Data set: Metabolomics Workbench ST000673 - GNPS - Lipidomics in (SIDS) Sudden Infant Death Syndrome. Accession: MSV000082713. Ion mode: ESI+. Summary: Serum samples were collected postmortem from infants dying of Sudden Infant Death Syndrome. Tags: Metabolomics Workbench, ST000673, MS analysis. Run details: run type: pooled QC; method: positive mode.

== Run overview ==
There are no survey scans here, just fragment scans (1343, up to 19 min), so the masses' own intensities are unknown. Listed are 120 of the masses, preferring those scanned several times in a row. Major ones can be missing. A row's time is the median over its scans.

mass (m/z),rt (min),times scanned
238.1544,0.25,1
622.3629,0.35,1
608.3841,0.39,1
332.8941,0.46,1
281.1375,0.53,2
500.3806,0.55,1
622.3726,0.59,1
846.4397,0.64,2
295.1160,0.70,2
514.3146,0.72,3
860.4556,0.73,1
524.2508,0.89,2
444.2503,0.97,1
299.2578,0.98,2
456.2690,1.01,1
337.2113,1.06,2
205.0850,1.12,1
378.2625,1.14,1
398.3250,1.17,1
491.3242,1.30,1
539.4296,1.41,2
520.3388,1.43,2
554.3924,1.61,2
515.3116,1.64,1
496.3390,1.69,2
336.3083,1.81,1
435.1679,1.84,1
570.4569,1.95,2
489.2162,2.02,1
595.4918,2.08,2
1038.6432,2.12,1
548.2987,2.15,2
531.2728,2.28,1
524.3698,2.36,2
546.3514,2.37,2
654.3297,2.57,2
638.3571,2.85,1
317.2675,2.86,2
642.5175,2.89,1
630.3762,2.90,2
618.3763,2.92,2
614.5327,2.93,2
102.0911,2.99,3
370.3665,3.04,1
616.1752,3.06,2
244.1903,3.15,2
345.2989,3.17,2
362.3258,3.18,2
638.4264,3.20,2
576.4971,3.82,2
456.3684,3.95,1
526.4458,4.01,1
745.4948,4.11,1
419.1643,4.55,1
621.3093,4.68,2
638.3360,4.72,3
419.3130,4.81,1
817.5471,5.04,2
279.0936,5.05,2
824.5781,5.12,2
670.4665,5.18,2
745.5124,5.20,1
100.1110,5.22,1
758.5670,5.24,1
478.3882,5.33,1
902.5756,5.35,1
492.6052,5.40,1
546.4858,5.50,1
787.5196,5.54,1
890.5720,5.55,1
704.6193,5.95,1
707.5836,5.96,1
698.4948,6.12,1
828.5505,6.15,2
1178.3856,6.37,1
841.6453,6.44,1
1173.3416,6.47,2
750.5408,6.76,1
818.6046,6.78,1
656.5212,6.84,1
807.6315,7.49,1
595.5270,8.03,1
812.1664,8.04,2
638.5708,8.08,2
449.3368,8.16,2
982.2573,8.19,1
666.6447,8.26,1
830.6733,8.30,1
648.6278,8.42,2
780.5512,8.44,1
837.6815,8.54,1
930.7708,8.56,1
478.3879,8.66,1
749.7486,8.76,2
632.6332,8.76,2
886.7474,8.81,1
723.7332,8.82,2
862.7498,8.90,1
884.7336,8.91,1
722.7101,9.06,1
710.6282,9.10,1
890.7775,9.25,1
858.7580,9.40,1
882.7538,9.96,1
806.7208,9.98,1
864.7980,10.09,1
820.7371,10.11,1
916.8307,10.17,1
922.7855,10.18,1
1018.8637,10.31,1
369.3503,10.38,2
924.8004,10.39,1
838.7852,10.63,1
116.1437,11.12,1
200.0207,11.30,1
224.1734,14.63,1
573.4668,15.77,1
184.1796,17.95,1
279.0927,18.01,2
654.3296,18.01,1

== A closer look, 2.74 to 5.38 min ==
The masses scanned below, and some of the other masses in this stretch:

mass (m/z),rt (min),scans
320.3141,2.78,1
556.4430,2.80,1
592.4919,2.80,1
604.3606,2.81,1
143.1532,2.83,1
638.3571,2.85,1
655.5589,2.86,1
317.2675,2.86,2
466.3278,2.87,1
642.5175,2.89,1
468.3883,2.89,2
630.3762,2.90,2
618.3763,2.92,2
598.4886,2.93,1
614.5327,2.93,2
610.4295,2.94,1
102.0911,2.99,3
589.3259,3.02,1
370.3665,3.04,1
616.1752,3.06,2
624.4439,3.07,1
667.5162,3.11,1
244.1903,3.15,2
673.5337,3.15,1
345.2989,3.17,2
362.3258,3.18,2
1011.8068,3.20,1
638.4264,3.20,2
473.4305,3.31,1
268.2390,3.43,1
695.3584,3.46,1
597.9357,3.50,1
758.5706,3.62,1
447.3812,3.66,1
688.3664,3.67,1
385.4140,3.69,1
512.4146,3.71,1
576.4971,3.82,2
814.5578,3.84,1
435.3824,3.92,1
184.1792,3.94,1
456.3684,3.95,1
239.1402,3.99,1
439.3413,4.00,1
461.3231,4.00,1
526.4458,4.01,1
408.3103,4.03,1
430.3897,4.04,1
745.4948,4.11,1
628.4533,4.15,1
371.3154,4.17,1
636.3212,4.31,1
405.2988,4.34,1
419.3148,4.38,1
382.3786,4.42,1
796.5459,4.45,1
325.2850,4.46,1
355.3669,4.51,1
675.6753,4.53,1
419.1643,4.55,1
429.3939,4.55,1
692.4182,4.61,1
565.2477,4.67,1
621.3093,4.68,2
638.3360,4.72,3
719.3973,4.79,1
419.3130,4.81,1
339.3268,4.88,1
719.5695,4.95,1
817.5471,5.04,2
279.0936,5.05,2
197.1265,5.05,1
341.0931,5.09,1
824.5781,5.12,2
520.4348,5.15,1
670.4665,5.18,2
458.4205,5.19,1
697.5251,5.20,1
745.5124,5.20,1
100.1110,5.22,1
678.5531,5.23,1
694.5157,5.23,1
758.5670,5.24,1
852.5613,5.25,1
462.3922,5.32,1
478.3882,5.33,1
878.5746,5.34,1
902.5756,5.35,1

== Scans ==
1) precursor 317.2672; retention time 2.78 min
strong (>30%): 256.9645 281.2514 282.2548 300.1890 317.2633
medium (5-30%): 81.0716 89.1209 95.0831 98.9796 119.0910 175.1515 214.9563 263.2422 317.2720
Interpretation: Best ion formula, uncertain: C18H37O4+. This scan alone may not settle the call.

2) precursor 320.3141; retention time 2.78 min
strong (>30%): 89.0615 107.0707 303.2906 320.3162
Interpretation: Tentatively 2-(2-tetradecoxyethoxy)ethanol, CCCCCCCCCCCCCCOCCOCCO or a related isomer (C18H38O3, [M+NH4]+). (p = 0.62).
Peak formulas, by exact mass:
107.0707 C4H11O3+
303.2906 C18H39O3+ (NH3 lost)
320.3162 C18H42NO3+ precursor

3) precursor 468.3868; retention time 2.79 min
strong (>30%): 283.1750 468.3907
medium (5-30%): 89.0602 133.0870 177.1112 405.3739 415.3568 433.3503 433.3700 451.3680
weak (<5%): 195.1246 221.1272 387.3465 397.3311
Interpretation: The ion is C24H54NO7+. This scan alone may not settle the call.

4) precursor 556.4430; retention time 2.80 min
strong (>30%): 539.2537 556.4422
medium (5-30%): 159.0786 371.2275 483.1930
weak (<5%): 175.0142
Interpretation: Best ion formula, uncertain: C28H62NO9+. This scan alone may not settle the call. Much of the strong signal is not assigned to this ion.

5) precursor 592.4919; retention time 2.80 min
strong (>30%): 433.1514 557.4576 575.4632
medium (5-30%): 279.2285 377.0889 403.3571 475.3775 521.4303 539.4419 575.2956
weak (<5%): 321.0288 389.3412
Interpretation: The ion is C36H66NO5+. This scan alone may not settle the call.

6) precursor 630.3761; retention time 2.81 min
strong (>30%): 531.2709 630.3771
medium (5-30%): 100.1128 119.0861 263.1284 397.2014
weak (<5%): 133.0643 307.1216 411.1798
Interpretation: By mass alone: 119.0861 C9H11+, 100.1128 C6H14N+. Formula candidates: C32H57NO9P+ 0.36; C39H52NO6+ 0.16.

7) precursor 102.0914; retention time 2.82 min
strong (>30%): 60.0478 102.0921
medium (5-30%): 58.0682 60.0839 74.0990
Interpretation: Best ion formula, uncertain: C5H12NO+.

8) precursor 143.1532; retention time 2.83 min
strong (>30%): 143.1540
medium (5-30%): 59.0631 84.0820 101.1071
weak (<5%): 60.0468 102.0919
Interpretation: Ion C8H19N2+, likely [M+H]+ of C8H18N2; structure open.

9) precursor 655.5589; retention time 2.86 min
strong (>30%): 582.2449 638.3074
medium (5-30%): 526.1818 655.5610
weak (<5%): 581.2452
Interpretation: Best ion formula, uncertain: C38H75N2O6+. This ion alone may not settle the call. Much of the strong signal is not assigned to this ion.

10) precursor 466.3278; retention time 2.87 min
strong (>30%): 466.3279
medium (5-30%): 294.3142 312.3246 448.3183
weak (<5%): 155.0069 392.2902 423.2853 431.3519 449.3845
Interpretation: Ion C23H49NO6P+, likely [M+H]+ of C23H48NO6P; structure open. (p = 0.98).
Peak formulas, by exact mass:
294.3142 C20H40N+
312.3246 C20H42NO+
392.2902 C20H43NO4P+ (C3H6O2 lost)
423.2853 C21H44O6P+ (C2H5N lost)
448.3183 C23H47NO5P+ (H2O lost)
466.3279 C23H49NO6P+ precursor

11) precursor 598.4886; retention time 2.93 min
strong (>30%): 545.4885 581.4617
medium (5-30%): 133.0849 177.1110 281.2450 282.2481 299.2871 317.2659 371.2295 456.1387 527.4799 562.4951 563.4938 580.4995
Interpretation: Best ion formula, uncertain: C31H68NO9+. This scan alone may not settle the call.

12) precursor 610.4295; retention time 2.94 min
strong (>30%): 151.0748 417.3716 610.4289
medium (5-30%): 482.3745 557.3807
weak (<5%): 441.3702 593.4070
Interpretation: The ion is C34H60NO8+. (p = 1.00). Class: Prenol lipids.
Peak formulas, by exact mass:
151.0748 C9H11O2+
417.3716 C28H49O2+
441.3702 C30H49O2+
482.3745 C32H50O3+•
557.3807 C34H53O6+ (2 H2O + NH3 lost)
593.4070 C34H57O8+ (NH3 lost)
610.4289 C34H60NO8+ precursor

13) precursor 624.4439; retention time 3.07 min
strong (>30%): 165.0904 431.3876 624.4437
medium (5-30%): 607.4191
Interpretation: Ion C35H62NO8+, likely [M+NH4]+ of C35H58O8; structure open. (p = 1.00). Class: Prenol lipids.
Possible structures for C35H58O8 [M+NH4]+ (probability):
Cc1c(C)c2c(c(C)c1OC1OC(C(=O)O)C(O)C(O)C1O)CCC(C)(CCCC(C)CCCC(C)CCCC(C)C)O2 (in silico), p=23%
not listed, p=77%
Peak formulas, by exact mass:
165.0904 C10H13O2+
431.3876 C29H51O2+
607.4191 C35H59O8+ (NH3 lost)
624.4437 C35H62NO8+ precursor

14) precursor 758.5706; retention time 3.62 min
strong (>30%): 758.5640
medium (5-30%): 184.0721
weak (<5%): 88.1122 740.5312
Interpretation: Best ion formula, uncertain: C42H81NO8P+. (p = 0.59).
Peak formulas, by exact mass:
88.1122 C5H14N+
758.5640 C42H81NO8P+ precursor

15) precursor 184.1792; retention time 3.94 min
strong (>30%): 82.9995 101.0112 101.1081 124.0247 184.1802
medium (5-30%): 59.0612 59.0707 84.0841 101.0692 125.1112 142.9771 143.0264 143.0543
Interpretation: Best ion formula, uncertain: C10H22N3+. This spectrum alone may not be enough to confirm it.

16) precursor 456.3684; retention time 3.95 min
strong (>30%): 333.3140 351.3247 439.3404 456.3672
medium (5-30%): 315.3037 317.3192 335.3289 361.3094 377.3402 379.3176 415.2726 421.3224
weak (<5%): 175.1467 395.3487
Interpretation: Ion C26H50NO5+, likely [M+NH4]+ of C26H46O5; structure open. (p = 0.97).
Possible structures for C26H46O5 [M+NH4]+ (probability):
CCCCCCCCCCCCCCCCCC=C1CC(CO)(COC(C)=O)OC1=O, p=46%
not listed, p=54%
Peak formulas, by exact mass:
315.3037 C23H39+
317.3192 C23H41+
333.3140 C23H41O+
335.3289 C23H43O+
351.3247 C23H43O2+
361.3094 C24H41O2+
377.3402 C25H45O2+ (CH5NO3 lost)
439.3404 C26H47O5+ (NH3 lost)
456.3672 C26H50NO5+ precursor

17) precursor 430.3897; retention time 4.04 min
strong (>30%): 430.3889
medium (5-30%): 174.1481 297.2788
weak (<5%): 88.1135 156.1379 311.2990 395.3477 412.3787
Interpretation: Ion C25H52NO4+, likely [M+H]+ of C25H51NO4; structure open. (p = 0.98). Class: Fatty Acyls.
Possible structures for C25H51NO4 [M+H]+ (probability):
CCCCCCCCCCCCCCCC(=O)OC(C)CN(CC(C)O)CC(C)O (in silico), p=17%
not listed, p=83%
Peak formulas, by exact mass:
156.1379 C9H18NO+
174.1481 C9H20NO2+
297.2788 C19H37O2+
412.3787 C25H50NO3+ (H2O lost)
430.3889 C25H52NO4+ precursor

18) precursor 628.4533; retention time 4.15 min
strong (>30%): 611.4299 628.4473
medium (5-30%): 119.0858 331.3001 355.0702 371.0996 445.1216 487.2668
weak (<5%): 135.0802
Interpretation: Losses from the precursor: NH3 to 611.4299. By mass alone: 119.0858 C9H11+. Formula candidates: C31H67NO9P+ 0.19.

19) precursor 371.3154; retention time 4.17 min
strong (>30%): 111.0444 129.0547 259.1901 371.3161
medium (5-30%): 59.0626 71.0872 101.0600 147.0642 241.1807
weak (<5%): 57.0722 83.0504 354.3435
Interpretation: Neutral formula C22H42O4 ([M+H]+); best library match Di(2-ethylhexyl) adipate, SMILES CCCCC(CC)COC(=O)CCCCC(=O)OCC(CC)CCCC.
Peak formulas, by exact mass:
101.0600 C5H9O2+
111.0444 C6H7O2+
129.0547 C6H9O3+
147.0642 C6H11O4+
241.1807 C14H25O3+ from *C(=O)CCCCC(=O)OCC(CC)CCCC
259.1901 C14H27O4+ from *OC(=O)CCCCC(=O)OCC(CC)CCCC
371.3161 C22H43O4+ precursor

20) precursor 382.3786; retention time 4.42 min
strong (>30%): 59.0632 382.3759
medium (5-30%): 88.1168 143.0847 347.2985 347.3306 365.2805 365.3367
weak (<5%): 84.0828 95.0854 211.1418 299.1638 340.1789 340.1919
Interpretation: By mass alone: 143.0847 C11H11+, 95.0854 C7H11+.

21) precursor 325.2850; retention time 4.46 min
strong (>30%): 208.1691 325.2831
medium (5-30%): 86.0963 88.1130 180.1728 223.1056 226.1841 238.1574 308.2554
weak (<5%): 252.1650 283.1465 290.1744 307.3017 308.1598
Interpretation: By mass alone: 86.0963 C5H12N+. Possible markers: 86.0963 (leucine or isoleucine immonium).

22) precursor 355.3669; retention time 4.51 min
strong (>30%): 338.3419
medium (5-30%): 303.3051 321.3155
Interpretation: Best ion formula, uncertain: C22H47N2O+. (p = 0.81).
Peak formulas, by exact mass:
338.3419 C22H44NO+ (NH3 lost)

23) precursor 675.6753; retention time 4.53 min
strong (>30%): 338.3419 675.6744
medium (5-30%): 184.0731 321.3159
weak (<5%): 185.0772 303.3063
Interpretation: The ion is C44H87N2O2+. (p = 0.98).
Peak formulas, by exact mass:
321.3159 C22H41O+
338.3419 C22H44NO+
675.6744 C44H87N2O2+ precursor

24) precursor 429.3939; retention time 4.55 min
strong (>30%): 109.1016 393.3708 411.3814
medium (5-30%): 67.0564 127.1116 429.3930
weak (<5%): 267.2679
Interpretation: Ion C26H53O4+, likely [M+H]+ of C26H52O4; structure open. (p = 1.00).
Peak formulas, by exact mass:
109.1016 C8H13+
127.1116 C8H15O+
267.2679 C18H35O+
393.3708 C26H49O2+ (2 H2O lost)
411.3814 C26H51O3+ (H2O lost)
429.3930 C26H53O4+ precursor

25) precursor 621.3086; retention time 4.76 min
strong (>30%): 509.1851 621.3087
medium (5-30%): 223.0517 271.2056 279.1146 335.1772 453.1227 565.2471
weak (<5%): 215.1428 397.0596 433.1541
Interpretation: Ion C33H51O7P2+, likely [M+H]+ of C33H50O7P2; structure open. (p = 0.94). Class: Benzene and substituted derivatives.
Peak formulas, by exact mass:
215.1428 C15H19O+
223.0517 C11H12O3P+
271.2056 C19H27O+
279.1146 C15H20O3P+
335.1772 C19H28O3P+
397.0596 C17H19O7P2+
433.1541 C19H31O7P2+
453.1227 C21H27O7P2+
509.1851 C25H35O7P2+
565.2471 C29H43O7P2+ (C4H8 lost)
621.3087 C33H51O7P2+ precursor

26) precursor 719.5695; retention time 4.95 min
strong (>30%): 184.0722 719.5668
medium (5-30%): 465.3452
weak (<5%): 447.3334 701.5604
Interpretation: Ion C39H80N2O7P+, likely [M+H]+ of C39H79N2O7P; structure open. (p = 0.92).
Peak formulas, by exact mass:
184.0722 C5H15NO4P+
465.3452 C23H50N2O5P+
701.5604 C39H78N2O6P+ (H2O lost)
719.5668 C39H80N2O7P+ precursor

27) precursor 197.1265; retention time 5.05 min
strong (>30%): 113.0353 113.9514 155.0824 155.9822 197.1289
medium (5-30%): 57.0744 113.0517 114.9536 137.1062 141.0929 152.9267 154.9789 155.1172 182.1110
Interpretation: Losses from the precursor: C2H2O to 155.1172, C2H4O2 to 137.1062.

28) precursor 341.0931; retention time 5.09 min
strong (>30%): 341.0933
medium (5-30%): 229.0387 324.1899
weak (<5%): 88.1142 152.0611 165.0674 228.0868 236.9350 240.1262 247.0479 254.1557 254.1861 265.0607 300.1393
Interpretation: Ion C19H18O4P+, likely [M+H]+ of C19H17O4P; structure open.

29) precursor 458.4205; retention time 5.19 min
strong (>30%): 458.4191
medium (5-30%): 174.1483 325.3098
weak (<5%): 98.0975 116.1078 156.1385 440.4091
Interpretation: Ion C27H56NO4+, likely [M+H]+ of C27H55NO4; structure open. (p = 0.94). Class: Fatty Acyls.
Possible structures for C27H55NO4 [M+H]+ (probability):
CCCCCCCCCCCCCCCCCC(=O)OC(C)CN(CC(C)O)CC(C)O (in silico), p=10%
not listed, p=90%
Peak formulas, by exact mass:
116.1078 C6H14NO+
156.1385 C9H18NO+
174.1483 C9H20NO2+
325.3098 C21H41O2+
440.4091 C27H54NO3+ (H2O lost)
458.4191 C27H56NO4+ precursor

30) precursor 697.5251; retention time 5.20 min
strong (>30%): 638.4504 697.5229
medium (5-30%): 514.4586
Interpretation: Lipid SM 32:1;O2 (C37H75N2O6P, [M+Na]+); chains and positions are not fixed. (p = 0.96).
Peak formulas, by exact mass:
638.4504 C34H66NNaO6P+ (C3H9N lost)
697.5229 C37H75N2NaO6P+ precursor

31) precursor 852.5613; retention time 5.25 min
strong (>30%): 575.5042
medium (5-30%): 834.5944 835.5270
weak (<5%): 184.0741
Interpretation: PI 34:2, C43H79O13P, [M+NH4]+; phosphatidylinositol by its class-specific fragments.
Peak formulas, by exact mass:
575.5042 C37H67O4+

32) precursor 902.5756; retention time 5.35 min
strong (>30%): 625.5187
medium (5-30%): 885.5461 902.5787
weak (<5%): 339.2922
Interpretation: Ion C47H85NO13P+, likely [M+NH4]+ of C47H81O13P; structure open. (p = 1.00). Class: Glycerophospholipids.
Peak formulas, by exact mass:
885.5461 C47H82O13P+ (NH3 lost)
902.5787 C47H85NO13P+ precursor

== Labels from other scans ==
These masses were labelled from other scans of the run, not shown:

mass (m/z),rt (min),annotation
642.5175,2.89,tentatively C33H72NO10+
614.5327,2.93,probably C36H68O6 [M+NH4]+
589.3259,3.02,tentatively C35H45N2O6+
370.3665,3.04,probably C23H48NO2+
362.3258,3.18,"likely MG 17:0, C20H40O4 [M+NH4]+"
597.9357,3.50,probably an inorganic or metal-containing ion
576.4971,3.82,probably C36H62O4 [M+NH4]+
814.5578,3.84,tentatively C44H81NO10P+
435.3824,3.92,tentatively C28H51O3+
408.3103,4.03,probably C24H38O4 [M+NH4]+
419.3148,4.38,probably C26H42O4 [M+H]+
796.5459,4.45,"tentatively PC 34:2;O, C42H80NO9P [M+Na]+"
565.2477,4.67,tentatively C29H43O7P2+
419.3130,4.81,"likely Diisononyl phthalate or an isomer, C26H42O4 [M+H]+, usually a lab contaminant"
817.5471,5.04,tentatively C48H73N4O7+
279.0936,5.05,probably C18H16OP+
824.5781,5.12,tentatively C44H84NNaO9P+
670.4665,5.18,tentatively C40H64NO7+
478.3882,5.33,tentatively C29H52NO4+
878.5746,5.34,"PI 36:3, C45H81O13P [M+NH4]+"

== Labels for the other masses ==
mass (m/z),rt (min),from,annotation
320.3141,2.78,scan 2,"tentatively 2-(2-tetradecoxyethoxy)ethanol or an isomer, C18H38O3 [M+NH4]+, usually a lab contaminant"
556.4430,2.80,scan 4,tentatively C28H62NO9+ (the spectrum may be mixed)
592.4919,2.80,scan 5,probably C36H66NO5+
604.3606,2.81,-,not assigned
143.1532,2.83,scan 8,probably C8H18N2 [M+H]+
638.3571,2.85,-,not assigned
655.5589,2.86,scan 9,tentatively C38H75N2O6+ (the spectrum may be mixed)
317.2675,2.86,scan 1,tentatively C18H37O4+
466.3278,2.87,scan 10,probably C23H48NO6P [M+H]+
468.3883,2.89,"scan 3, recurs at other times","probably C24H54NO7+ (perhaps background, or a peak's tail)"
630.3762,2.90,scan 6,not assigned
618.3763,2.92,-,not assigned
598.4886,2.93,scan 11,tentatively C31H68NO9+
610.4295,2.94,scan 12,C34H60NO8+
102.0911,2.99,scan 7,tentatively C5H12NO+
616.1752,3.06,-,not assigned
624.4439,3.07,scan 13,probably C35H58O8 [M+NH4]+
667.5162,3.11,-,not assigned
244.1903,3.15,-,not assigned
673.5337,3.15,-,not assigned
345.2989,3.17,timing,probably [M+H]+ of the molecule that gives 362.3258 (likely MG 17:0)
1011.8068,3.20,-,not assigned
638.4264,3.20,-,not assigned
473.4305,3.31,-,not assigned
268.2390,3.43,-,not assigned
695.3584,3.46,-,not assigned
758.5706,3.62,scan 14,tentatively C42H81NO8P+
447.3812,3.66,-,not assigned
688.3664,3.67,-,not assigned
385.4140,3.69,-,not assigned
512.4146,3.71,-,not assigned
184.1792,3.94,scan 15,tentatively C10H22N3+
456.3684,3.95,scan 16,probably C26H46O5 [M+NH4]+
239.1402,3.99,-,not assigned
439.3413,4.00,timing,probably [M+H]+ of the molecule that gives 456.3684 (C26H46O5)
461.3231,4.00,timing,probably [M+Na]+ of the molecule that gives 456.3684 (C26H46O5)
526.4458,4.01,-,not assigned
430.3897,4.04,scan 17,probably C25H51NO4 [M+H]+
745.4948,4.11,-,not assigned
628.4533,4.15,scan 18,not assigned
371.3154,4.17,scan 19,"putatively Di(2-ethylhexyl) adipate, C22H42O4 [M+H]+, usually a lab contaminant"
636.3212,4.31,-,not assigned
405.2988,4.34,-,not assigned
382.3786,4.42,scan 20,not assigned
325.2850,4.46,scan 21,not assigned
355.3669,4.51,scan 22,tentatively C22H47N2O+
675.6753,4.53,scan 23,C44H87N2O2+
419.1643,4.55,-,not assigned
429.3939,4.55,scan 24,probably C26H52O4 [M+H]+
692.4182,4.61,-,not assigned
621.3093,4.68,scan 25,probably C33H50O7P2 [M+H]+
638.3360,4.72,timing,probably [M+NH4]+ of the molecule that gives 621.3093 (C33H50O7P2)
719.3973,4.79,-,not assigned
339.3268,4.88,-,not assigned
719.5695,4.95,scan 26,probably C39H79N2O7P [M+H]+
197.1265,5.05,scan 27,not assigned
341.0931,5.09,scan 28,probably C19H17O4P [M+H]+
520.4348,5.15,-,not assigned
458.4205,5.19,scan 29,probably C27H55NO4 [M+H]+
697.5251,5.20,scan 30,"SM 32:1;O2, C37H75N2O6P [M+Na]+"
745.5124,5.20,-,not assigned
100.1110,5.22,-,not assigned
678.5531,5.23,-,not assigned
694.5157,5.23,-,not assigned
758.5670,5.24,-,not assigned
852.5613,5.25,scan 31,"PI 34:2, C43H79O13P [M+NH4]+"
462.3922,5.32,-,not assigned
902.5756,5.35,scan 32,probably C47H81O13P [M+NH4]+

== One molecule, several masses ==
- At 3.18 min, 2 masses probably come from one molecule, likely MG 17:0 (C20H40O4): 362.3258 [M+NH4]+ and 345.2989 [M+H]+.
- At 3.95 min, 3 masses probably come from one molecule, C26H46O5: 456.3684 [M+NH4]+, 439.3413 [M+H]+ and 461.3231 [M+Na]+.
- At 4.68 min, 2 masses probably come from one molecule, C33H50O7P2: 621.3093 [M+H]+ and 638.3360 [M+NH4]+.